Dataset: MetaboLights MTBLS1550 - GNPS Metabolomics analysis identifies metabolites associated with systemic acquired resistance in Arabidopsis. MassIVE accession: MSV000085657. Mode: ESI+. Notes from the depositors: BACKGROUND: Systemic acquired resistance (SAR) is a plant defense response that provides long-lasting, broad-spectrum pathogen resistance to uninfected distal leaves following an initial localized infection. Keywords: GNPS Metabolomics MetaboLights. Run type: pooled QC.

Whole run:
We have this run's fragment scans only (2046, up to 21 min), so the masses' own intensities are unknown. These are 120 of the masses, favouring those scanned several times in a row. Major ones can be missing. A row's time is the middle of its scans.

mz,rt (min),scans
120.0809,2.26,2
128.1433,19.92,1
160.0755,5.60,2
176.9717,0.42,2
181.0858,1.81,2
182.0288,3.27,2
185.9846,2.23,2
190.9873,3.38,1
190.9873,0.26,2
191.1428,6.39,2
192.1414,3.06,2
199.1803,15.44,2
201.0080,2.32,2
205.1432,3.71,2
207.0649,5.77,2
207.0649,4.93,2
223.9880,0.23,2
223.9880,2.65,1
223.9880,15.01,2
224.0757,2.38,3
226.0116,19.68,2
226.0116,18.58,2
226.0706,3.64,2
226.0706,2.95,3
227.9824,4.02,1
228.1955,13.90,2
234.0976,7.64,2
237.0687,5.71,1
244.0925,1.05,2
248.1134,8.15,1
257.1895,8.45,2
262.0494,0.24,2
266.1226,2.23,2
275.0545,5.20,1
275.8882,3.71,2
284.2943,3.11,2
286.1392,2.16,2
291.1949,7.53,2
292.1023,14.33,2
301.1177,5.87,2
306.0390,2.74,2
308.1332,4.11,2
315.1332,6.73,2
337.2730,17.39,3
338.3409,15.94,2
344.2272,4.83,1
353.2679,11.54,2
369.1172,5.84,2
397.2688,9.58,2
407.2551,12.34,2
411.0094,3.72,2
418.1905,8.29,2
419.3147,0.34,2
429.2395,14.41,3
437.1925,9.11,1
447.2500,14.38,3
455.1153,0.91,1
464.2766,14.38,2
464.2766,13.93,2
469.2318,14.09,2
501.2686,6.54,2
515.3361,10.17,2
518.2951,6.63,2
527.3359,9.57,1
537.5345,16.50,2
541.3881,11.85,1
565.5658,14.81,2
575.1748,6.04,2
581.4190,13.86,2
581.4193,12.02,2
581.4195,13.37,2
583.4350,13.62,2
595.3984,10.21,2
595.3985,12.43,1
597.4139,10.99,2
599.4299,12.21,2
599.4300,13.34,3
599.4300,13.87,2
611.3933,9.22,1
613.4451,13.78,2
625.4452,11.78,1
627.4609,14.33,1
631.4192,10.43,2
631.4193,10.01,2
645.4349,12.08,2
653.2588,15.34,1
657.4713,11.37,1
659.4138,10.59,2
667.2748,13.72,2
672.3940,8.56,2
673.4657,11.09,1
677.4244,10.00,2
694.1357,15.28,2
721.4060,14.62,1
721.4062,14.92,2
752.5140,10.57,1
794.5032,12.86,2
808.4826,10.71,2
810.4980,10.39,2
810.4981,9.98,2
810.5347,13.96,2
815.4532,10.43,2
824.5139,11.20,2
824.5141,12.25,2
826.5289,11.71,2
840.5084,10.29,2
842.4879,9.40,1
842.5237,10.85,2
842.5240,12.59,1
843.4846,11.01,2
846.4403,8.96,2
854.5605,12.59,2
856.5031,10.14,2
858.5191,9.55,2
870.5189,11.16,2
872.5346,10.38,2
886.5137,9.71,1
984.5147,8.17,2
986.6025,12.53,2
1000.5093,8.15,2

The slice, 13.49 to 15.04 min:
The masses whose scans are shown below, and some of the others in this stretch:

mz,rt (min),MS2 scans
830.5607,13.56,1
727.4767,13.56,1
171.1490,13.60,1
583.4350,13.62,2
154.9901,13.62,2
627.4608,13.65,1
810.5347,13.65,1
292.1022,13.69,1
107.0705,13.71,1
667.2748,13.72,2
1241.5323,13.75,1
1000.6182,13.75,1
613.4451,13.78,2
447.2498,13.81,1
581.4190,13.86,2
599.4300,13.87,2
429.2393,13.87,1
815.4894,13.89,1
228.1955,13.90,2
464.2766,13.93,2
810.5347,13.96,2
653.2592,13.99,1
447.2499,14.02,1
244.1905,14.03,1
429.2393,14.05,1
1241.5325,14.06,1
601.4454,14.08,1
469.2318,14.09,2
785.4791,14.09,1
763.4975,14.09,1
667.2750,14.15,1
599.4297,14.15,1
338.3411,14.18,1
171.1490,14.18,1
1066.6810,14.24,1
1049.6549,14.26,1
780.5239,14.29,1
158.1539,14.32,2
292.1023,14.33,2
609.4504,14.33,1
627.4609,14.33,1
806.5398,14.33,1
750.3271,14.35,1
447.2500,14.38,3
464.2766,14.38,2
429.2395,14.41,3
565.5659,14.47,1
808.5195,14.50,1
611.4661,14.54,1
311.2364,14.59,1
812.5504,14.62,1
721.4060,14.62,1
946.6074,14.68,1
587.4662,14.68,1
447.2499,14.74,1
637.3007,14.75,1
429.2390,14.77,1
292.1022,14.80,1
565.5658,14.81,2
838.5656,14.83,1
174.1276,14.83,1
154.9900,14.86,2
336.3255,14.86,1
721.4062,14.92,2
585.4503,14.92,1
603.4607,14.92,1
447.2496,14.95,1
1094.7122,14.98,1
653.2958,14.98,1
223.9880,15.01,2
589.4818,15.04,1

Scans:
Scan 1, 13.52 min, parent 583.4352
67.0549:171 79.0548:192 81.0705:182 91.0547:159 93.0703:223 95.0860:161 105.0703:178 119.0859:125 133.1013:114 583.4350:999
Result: Tentative composition C37H59O5+. Estimated probability 0.81.
Peak formulas, by exact mass: 583.4350: C37H59O5+ precursor; 133.1013: C10H13+; 119.0859: C9H11+; 105.0703: C8H9+; 95.0860: C7H11+; 93.0703: C7H9+; 91.0547: C7H7+; 81.0705: C6H9+; 79.0548: C6H7+; 67.0549: C5H7+

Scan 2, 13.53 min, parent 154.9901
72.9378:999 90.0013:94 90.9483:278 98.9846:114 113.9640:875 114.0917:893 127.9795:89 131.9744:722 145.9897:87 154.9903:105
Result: Probably not a sample metabolite as such: iron adduct ion, FeC4H7N2O+. Estimated probability 0.96.

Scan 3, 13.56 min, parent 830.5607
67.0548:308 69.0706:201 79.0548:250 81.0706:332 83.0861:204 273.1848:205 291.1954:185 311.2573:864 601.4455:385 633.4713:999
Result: Fragments with one fitting formula: 83.0861 C6H11+, 81.0706 C6H9+, 79.0548 C6H7+, 67.0548 C5H7+. No confident formula. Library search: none.

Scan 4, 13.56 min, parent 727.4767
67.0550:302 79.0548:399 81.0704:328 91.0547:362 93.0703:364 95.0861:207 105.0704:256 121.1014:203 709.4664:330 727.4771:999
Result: Tentative formulas, best first: C43H67O9+ 0.80. If right, neutral C43H66O9, [M+H]+. Assuming C43H67O9+: assigned product ions: 709.4664 C43H65O8+, 121.1014 C9H13+, 105.0704 C8H9+, 95.0861 C7H11+, 93.0703 C7H9+, 91.0547 C7H7+, 81.0704 C6H9+, 79.0548 C6H7+, 67.0550 C5H7+. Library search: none.

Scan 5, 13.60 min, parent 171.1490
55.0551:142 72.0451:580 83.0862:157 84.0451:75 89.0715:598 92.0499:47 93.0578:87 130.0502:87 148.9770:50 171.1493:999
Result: C9H19N2O+; most likely C9H18N2O as [M+H]+. No structure assigned. Estimated probability 0.88.
Peak formulas, by exact mass: 171.1493: C9H19N2O+ precursor; 93.0578: C6H7N+•; 92.0499: C6H6N+; 89.0715: C3H9N2O+; 84.0451: C4H6NO+; 83.0862: C6H11+; 72.0451: C3H6NO+; 55.0551: C4H7+
Candidates for C9H18N2O [M+H]+, with the chance of each: 3-Cyclohexyl-1,1-dimethylurea, CN(C)C(=O)NC1CCCCC1 (27%); none of these (73%)

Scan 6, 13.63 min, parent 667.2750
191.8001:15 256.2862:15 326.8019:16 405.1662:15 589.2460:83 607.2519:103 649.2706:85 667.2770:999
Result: Tentative composition C37H39N4O8+. This scan alone may not settle the call.

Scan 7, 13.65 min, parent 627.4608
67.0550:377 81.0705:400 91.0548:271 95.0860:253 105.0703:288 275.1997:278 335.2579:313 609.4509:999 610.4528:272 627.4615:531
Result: Tentative composition C39H63O6+. Estimated probability 0.76.
Peak formulas, by exact mass: 627.4615: C39H63O6+ precursor; 609.4509: C39H61O5+; 335.2579: C21H35O3+; 105.0703: C8H9+; 95.0860: C7H11+; 91.0548: C7H7+; 81.0705: C6H9+; 67.0550: C5H7+

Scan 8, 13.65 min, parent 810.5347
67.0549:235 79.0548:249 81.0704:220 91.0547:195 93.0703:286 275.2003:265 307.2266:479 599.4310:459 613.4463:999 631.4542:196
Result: Tentative composition C44H76NO12+. Estimated probability 0.59.
Peak formulas, by exact mass: 613.4463: C38H61O6+; 599.4310: C37H59O6+; 307.2266: C19H31O3+; 275.2003: C18H27O2+; 93.0703: C7H9+; 91.0547: C7H7+; 81.0704: C6H9+; 79.0548: C6H7+; 67.0549: C5H7+

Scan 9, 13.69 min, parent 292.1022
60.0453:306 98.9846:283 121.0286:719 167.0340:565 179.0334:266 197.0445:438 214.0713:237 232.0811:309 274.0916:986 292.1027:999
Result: Composition C11H18NO8+; not identified further. Estimated probability 1.00. Class: Organooxygen compounds.
Peak formulas, by exact mass: 292.1027: C11H18NO8+ precursor; 232.0811: C9H14NO6+; 214.0713: C9H12NO5+; 197.0445: C9H9O5+; 179.0334: C9H7O4+; 167.0340: C8H7O4+; 121.0286: C7H5O2+; 60.0453: C2H6NO+

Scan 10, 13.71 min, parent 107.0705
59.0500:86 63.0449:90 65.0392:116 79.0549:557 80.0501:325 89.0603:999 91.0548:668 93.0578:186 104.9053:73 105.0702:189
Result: [M+H]+ of C4H10O3, probably Diethylene glycol, OCCOCCO.

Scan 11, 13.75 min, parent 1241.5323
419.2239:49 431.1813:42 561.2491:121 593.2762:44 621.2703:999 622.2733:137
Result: Tentative composition C72H73N8O12+. Some main peaks are unassigned, so the spectrum may be mixed.

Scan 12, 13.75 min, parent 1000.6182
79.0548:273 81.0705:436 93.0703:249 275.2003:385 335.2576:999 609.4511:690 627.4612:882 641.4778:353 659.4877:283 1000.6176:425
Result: Fragments with one fitting formula: 93.0703 C7H9+, 81.0705 C6H9+, 79.0548 C6H7+. No confident formula. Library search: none.

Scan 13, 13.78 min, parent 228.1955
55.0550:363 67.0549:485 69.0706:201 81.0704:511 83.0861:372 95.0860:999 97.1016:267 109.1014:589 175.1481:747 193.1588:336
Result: Composition C13H26NO2+; not identified further. Estimated probability 1.00. Class: Fatty Acyls.
Peak formulas, by exact mass: 193.1588: C13H21O+; 175.1481: C13H19+; 109.1014: C8H13+; 97.1016: C7H13+; 95.0860: C7H11+; 83.0861: C6H11+; 81.0704: C6H9+; 69.0706: C5H9+; 67.0549: C5H7+; 55.0550: C4H7+

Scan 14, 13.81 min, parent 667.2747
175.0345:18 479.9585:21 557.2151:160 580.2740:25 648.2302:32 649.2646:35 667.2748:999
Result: C37H39N4O8+; most likely C37H38N4O8 as [M+H]+. No structure assigned. Estimated probability 0.70. Class: Tetrapyrroles and derivatives. This scan alone may not settle the call.
Peak formulas, by exact mass: 667.2748: C37H39N4O8+ precursor; 557.2151: C31H31N3O7+•; 175.0345: C5H7N2O5+

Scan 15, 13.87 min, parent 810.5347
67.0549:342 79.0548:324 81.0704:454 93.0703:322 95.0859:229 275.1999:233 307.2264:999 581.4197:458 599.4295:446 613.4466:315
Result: Tentative composition C44H76NO12+. Estimated probability 0.59.
Peak formulas, by exact mass: 613.4466: C38H61O6+; 307.2264: C19H31O3+; 95.0859: C7H11+; 93.0703: C7H9+; 81.0704: C6H9+; 79.0548: C6H7+; 67.0549: C5H7+

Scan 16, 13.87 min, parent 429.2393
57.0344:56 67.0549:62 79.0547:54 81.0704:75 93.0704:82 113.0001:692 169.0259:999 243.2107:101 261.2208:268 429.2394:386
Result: Composition C22H38O6P+; not identified further. Another ion of the same compound would help confirm this. Estimated probability 0.97.
Peak formulas, by exact mass: 429.2394: C22H38O6P+ precursor; 261.2208: C18H29O+; 243.2107: C18H27+; 169.0259: C4H10O5P+; 113.0001: CH6O4P+; 93.0704: C7H9+; 81.0704: C6H9+; 79.0547: C6H7+; 67.0549: C5H7+; 57.0344: C3H5O+

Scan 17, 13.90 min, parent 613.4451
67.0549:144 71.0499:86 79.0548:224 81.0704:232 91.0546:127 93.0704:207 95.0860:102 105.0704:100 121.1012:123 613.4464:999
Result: Composition C38H61O6+; not identified further. Estimated probability 1.00.
Peak formulas, by exact mass: 613.4464: C38H61O6+ precursor; 121.1012: C9H13+; 105.0704: C8H9+; 95.0860: C7H11+; 93.0704: C7H9+; 91.0546: C7H7+; 81.0704: C6H9+; 79.0548: C6H7+; 71.0499: C4H7O+; 67.0549: C5H7+

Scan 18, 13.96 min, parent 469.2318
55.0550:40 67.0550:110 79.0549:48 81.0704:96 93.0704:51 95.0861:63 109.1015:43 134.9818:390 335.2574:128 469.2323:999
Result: C22H39NaO7P+; most likely C22H39O7P as [M+Na]+. No structure assigned. Estimated probability 0.93.
Peak formulas, by exact mass: 469.2323: C22H39NaO7P+ precursor; 134.9818: CH5NaO4P+; 109.1015: C8H13+; 95.0861: C7H11+; 93.0704: C7H9+; 81.0704: C6H9+; 79.0549: C6H7+; 67.0550: C5H7+; 55.0550: C4H7+

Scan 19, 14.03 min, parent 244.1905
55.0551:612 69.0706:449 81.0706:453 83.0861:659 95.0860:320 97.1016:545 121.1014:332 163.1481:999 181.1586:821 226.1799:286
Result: Composition C13H26NO3+; not identified further. Estimated probability 1.00.
Peak formulas, by exact mass: 226.1799: C13H24NO2+; 181.1586: C12H21O+; 163.1481: C12H19+; 121.1014: C9H13+; 97.1016: C7H13+; 95.0860: C7H11+; 83.0861: C6H11+; 81.0706: C6H9+; 69.0706: C5H9+; 55.0551: C4H7+

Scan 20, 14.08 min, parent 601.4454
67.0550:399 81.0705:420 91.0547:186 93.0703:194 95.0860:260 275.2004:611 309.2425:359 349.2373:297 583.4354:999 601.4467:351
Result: Tentative composition C37H61O6+. Estimated probability 0.53.
Peak formulas, by exact mass: 601.4467: C37H61O6+ precursor; 583.4354: C37H59O5+; 349.2373: C21H33O4+; 309.2425: C19H33O3+; 275.2004: C18H27O2+; 95.0860: C7H11+; 93.0703: C7H9+; 91.0547: C7H7+; 81.0705: C6H9+; 67.0550: C5H7+

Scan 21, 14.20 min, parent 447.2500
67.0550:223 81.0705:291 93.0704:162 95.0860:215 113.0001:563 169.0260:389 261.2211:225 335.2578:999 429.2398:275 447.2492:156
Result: C22H40O7P+; most likely C22H39O7P as [M+H]+. No structure assigned. Estimated probability 0.97. Class: Glycerophospholipids.
Peak formulas, by exact mass: 447.2492: C22H40O7P+ precursor; 429.2398: C22H38O6P+; 335.2578: C21H35O3+; 261.2211: C18H29O+; 169.0260: C4H10O5P+; 113.0001: CH6O4P+; 95.0860: C7H11+; 93.0704: C7H9+; 81.0705: C6H9+; 67.0550: C5H7+
Candidates for C22H39O7P [M+H]+, with the chance of each: CCC=CCC=CCC=CCCCCCCCC(=O)OCC(O)COP(=O)(O)OC (in silico) (11%); CCC=CCC=CCC=CCCCCCCCC(=O)OC(CO)COP(=O)(O)OC (in silico) (4%); none of these (85%)

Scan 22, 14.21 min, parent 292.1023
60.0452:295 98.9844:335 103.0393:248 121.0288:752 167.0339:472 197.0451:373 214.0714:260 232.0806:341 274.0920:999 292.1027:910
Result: Composition C11H18NO8+; not identified further. Estimated probability 1.00. Class: Organooxygen compounds.
Peak formulas, by exact mass: 292.1027: C11H18NO8+ precursor; 274.0920: C11H16NO7+; 214.0714: C9H12NO5+; 197.0451: C9H9O5+; 167.0339: C8H7O4+; 121.0288: C7H5O2+; 103.0393: C4H7O3+; 60.0452: C2H6NO+

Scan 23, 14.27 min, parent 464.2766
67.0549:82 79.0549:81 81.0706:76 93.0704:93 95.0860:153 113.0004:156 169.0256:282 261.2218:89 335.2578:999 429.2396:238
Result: Appears at about the same time as scan 21, and together they fit one molecule, C22H39O7P, as [M+H]+ there and [M+NH4]+ here. That would make the ion C22H43NO7P+.
Peak formulas, by exact mass: 429.2396: C22H38O6P+; 335.2578: C21H35O3+; 261.2218: C18H29O+; 169.0256: C4H10O5P+; 113.0004: CH6O4P+; 95.0860: C7H11+; 93.0704: C7H9+; 81.0706: C6H9+; 79.0549: C6H7+; 67.0549: C5H7+
Candidates for C22H39O7P [M+NH4]+, with the chance of each: CCC=CCC=CCC=CCCCCCCCC(=O)OCC(O)COP(=O)(O)OC (in silico) (16%); CCC=CCC=CCC=CCCCCCCCC(=O)OC(CO)COP(=O)(O)OC (in silico) (3%); none of these (81%)

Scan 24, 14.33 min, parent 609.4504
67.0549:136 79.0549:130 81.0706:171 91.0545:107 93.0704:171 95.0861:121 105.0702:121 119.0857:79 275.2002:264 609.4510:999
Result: Composition C39H61O5+; not identified further. Estimated probability 0.93.
Peak formulas, by exact mass: 609.4510: C39H61O5+ precursor; 275.2002: C18H27O2+; 119.0857: C9H11+; 105.0702: C8H9+; 95.0861: C7H11+; 93.0704: C7H9+; 91.0545: C7H7+; 81.0706: C6H9+; 79.0549: C6H7+; 67.0549: C5H7+

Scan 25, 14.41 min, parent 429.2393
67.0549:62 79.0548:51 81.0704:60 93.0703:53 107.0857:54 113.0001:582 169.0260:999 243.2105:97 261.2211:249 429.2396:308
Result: This mass peaks at the same time as that of scan 21, and the two masses fit one molecule, C22H39O7P, as [M+H]+ there and [M+H-H2O]+ here. That would make the ion C22H38O6P+.
Peak formulas, by exact mass: 429.2396: C22H38O6P+ precursor; 261.2211: C18H29O+; 243.2105: C18H27+; 169.0260: C4H10O5P+; 113.0001: CH6O4P+; 107.0857: C8H11+; 93.0703: C7H9+; 81.0704: C6H9+; 79.0548: C6H7+; 67.0549: C5H7+

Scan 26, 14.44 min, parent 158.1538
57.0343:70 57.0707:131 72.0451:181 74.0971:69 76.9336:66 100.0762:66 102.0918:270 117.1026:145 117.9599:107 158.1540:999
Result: C9H20NO+; most likely C9H19NO as [M+H]+. No structure assigned. Estimated probability 0.96.
Peak formulas, by exact mass: 158.1540: C9H20NO+ precursor; 102.0918: C5H12NO+; 100.0762: C5H10NO+; 74.0971: C4H12N+; 72.0451: C3H6NO+; 57.0707: C4H9+; 57.0343: C3H5O+
Candidates for C9H19NO [M+H]+, with the chance of each: isovaleryl diethylamide, CCN(CC)C(=O)CC(C)C (8%); N,N-diethylpentanamide, CCCCC(=O)N(CC)CC (4%); N-(2-methylpropyl)pentanamide, CCCCC(=O)NCC(C)C (3%); none of these (85%)

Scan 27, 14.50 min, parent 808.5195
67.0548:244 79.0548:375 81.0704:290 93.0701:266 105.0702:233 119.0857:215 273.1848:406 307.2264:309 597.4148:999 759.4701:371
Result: Tentative composition C44H74NO12+. Estimated probability 0.63.
Peak formulas, by exact mass: 759.4701: C43H67O11+; 597.4148: C37H57O6+; 307.2264: C19H31O3+; 273.1848: C18H25O2+; 119.0857: C9H11+; 105.0702: C8H9+; 93.0701: C7H9+; 81.0704: C6H9+; 79.0548: C6H7+; 67.0548: C5H7+

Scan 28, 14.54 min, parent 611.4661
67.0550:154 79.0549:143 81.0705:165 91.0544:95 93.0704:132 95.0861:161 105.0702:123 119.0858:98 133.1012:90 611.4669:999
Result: Composition C39H63O5+; not identified further. Estimated probability 0.99.
Peak formulas, by exact mass: 611.4669: C39H63O5+ precursor; 133.1012: C10H13+; 119.0858: C9H11+; 105.0702: C8H9+; 95.0861: C7H11+; 93.0704: C7H9+; 91.0544: C7H7+; 81.0705: C6H9+; 79.0549: C6H7+; 67.0550: C5H7+

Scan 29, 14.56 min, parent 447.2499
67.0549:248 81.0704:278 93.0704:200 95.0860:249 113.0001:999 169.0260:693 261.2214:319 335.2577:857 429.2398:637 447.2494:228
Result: C22H40O7P+; most likely C22H39O7P as [M+H]+. No structure assigned. Estimated probability 0.96. Class: Glycerophospholipids.
Peak formulas, by exact mass: 447.2494: C22H40O7P+ precursor; 429.2398: C22H38O6P+; 335.2577: C21H35O3+; 261.2214: C18H29O+; 169.0260: C4H10O5P+; 113.0001: CH6O4P+; 95.0860: C7H11+; 93.0704: C7H9+; 81.0704: C6H9+; 67.0549: C5H7+
Candidates for C22H39O7P [M+H]+, with the chance of each: CCC=CCC=CCC=CCCCCCCCC(=O)OCC(O)COP(=O)(O)OC (in silico) (11%); CCC=CCC=CCC=CCCCCCCCC(=O)OC(CO)COP(=O)(O)OC (in silico) (4%); none of these (85%)

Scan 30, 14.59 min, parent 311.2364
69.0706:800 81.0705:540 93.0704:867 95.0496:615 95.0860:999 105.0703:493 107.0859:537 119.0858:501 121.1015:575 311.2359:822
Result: Composition C22H31O+; not identified further. Estimated probability 0.99.
Peak formulas, by exact mass: 311.2359: C22H31O+ precursor; 121.1015: C9H13+; 119.0858: C9H11+; 107.0859: C8H11+; 105.0703: C8H9+; 95.0860: C7H11+; 95.0496: C6H7O+; 93.0704: C7H9+; 81.0705: C6H9+; 69.0706: C5H9+
Candidates, with the chance of each: Desogestrel, C#CC1(O)CCC2C3CCC4=CCCCC4C3C(=C)CC21CC as [M+H]+ (7%); CC(C=CC=C(C)C1=CC2=C(C)CCCC2(C)CCC1)=CC=O as [M+H]+ (7%); CC(C=CC=C(C)C1=CC2=C(CCC1)CCCC2(C)C)=CC=O as [M+H]+ (6%); CC12Cc3cocc3CC1CCC1C2CCC2(C)C1CCC2(C)O as [M+H-H2O]+ (4%); none of these (76%)

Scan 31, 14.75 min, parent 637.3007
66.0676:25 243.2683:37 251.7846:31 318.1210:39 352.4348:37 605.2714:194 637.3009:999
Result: Tentative composition C37H41N4O6+.

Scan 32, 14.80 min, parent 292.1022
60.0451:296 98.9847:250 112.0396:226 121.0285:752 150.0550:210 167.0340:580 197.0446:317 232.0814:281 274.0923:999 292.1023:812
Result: Composition C11H18NO8+; not identified further. Estimated probability 1.00. Class: Organooxygen compounds.
Peak formulas, by exact mass: 292.1023: C11H18NO8+ precursor; 274.0923: C11H16NO7+; 232.0814: C9H14NO6+; 197.0446: C9H9O5+; 167.0340: C8H7O4+; 150.0550: C8H8NO2+; 121.0285: C7H5O2+; 112.0396: C5H6NO2+; 60.0451: C2H6NO+

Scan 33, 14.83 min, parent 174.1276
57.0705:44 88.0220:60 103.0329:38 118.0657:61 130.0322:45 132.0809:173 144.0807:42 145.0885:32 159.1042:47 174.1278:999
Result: Likely 2,2,4-Trimethyl-1,2-dihydroquinoline, CC1=CC(C)(C)Nc2ccccc21 or a close isomer (C12H15N, [M+H]+). Estimated probability 0.84. Class: Quinolines and derivatives.
Peak formulas, by exact mass: 174.1278: C12H16N+ precursor; 159.1042: C11H13N+•; 145.0885: C10H11N+•; 144.0807: C10H10N+; 132.0809: C9H10N+; 118.0657: C8H8N+; 57.0705: C4H9+
Candidates for C12H15N [M+H]+, with the chance of each: 2,2,4-Trimethyl-1,2-dihydroquinoline, CC1=CC(C)(C)Nc2ccccc21 (44%); none of these (56%)

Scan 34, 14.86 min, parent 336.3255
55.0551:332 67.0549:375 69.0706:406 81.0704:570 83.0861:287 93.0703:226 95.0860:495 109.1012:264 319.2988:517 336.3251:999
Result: Composition C22H42NO+; not identified further. Estimated probability 0.99.
Peak formulas, by exact mass: 336.3251: C22H42NO+ precursor; 109.1012: C8H13+; 95.0860: C7H11+; 93.0703: C7H9+; 83.0861: C6H11+; 81.0704: C6H9+; 69.0706: C5H9+; 67.0549: C5H7+; 55.0551: C4H7+

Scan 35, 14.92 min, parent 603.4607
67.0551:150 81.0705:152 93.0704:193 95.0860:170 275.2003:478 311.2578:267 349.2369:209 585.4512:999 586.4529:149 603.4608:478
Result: Tentative composition C37H63O6+. Estimated probability 0.69.
Peak formulas, by exact mass: 603.4608: C37H63O6+ precursor; 585.4512: C37H61O5+; 349.2369: C21H33O4+; 311.2578: C19H35O3+; 275.2003: C18H27O2+; 95.0860: C7H11+; 93.0704: C7H9+; 81.0705: C6H9+; 67.0551: C5H7+

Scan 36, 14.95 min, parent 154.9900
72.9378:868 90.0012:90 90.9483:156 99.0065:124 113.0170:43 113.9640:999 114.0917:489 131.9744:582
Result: Probably not a sample metabolite as such: iron adduct ion, FeC4H7N2O+. Estimated probability 0.91.

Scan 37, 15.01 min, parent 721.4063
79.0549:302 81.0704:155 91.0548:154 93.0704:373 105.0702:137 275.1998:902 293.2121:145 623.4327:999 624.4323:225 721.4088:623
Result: Neutral losses: H3PO4 to 623.4327. Fragments with one fitting formula: 105.0702 C8H9+, 93.0704 C7H9+, 91.0548 C7H7+, 81.0704 C6H9+, 79.0549 C6H7+. Possible markers: 91.0548 (benzyl or tropylium). No confident formula. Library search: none.

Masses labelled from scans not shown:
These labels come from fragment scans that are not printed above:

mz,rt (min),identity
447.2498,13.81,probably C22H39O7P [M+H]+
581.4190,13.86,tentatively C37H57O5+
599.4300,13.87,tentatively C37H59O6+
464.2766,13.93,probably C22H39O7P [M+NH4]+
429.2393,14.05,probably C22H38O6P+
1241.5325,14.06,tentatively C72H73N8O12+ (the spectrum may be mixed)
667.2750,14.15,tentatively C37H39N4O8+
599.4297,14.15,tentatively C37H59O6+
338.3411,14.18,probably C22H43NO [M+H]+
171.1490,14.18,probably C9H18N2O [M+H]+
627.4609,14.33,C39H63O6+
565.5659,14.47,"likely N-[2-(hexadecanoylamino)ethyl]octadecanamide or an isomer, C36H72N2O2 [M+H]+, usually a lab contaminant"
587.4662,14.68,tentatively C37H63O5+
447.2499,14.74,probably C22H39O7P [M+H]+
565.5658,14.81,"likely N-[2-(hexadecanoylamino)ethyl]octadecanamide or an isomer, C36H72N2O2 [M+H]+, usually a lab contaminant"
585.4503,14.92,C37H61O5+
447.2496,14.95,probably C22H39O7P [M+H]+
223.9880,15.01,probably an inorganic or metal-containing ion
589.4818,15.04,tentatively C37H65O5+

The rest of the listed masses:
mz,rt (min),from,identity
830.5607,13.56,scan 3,unassigned
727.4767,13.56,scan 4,unassigned
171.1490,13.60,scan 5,probably C9H18N2O [M+H]+
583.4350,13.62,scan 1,tentatively C37H59O5+
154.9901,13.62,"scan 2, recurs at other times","probably an iron adduct ion (perhaps background, or a peak's tail)"
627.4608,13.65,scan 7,tentatively C39H63O6+
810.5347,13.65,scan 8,tentatively C44H76NO12+
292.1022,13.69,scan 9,C11H18NO8+
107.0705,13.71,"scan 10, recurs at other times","likely Diethylene glycol, C4H10O3 [M+H]+, usually a lab contaminant (perhaps background, or a peak's tail)"
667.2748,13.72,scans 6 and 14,probably C37H38N4O8 [M+H]+
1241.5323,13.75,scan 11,tentatively C72H73N8O12+ (the spectrum may be mixed)
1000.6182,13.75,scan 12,unassigned
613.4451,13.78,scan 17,C38H61O6+
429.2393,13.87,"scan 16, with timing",probably [M+H-H2O]+ of the molecule that gives 447.2498 (C22H39O7P)
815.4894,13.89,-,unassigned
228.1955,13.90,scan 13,C13H26NO2+
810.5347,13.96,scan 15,tentatively C44H76NO12+
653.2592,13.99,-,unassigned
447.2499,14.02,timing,probably [M+H]+ of the molecule that gives 469.2318 (C22H39O7P)
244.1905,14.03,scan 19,C13H26NO3+
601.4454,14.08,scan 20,tentatively C37H61O6+
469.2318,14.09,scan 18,probably C22H39O7P [M+Na]+
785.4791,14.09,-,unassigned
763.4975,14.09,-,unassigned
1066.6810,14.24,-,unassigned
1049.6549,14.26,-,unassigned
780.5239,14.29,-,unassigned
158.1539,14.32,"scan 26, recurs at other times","probably C9H19NO [M+H]+ (perhaps background, or a peak's tail)"
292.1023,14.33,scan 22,C11H18NO8+
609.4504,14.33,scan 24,C39H61O5+
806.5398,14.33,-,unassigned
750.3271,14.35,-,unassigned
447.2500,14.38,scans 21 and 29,probably C22H39O7P [M+H]+
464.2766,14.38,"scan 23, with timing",probably [M+NH4]+ of the molecule that gives 447.2500 (C22H39O7P)
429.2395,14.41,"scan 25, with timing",probably [M+H-H2O]+ of the molecule that gives 447.2500 (C22H39O7P)
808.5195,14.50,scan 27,tentatively C44H74NO12+
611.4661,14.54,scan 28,C39H63O5+
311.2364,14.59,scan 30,C22H31O+
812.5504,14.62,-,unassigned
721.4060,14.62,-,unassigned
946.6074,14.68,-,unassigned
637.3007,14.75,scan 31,tentatively C37H41N4O6+
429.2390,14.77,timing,probably [M+H-H2O]+ of the molecule that gives 447.2499 (C22H39O7P)
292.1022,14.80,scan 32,C11H18NO8+
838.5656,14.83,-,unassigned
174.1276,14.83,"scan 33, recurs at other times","likely 2,2,4-Trimethyl-1,2-dihydroquinoline or an isomer, C12H15N [M+H]+, usually a lab contaminant (perhaps background, or a peak's tail)"
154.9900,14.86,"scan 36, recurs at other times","probably an iron adduct ion (perhaps background, or a peak's tail)"
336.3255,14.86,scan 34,C22H42NO+
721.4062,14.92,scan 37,unassigned
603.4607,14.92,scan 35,tentatively C37H63O6+
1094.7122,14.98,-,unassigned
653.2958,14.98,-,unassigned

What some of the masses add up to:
- At 13.81 min, 2 masses probably come from one molecule, C22H39O7P: 447.2498 [M+H]+ and 429.2393 [M+H-H2O]+.
- At 14.09 min, 2 masses probably come from one molecule, C22H39O7P: 469.2318 [M+Na]+ and 447.2499 [M+H]+.
- At 14.38 min, 3 masses probably come from one molecule, C22H39O7P: 447.2500 [M+H]+, 464.2766 [M+NH4]+ and 429.2395 [M+H-H2O]+.
- At 14.74 min, 2 masses probably come from one molecule, C22H39O7P: 447.2499 [M+H]+ and 429.2390 [M+H-H2O]+.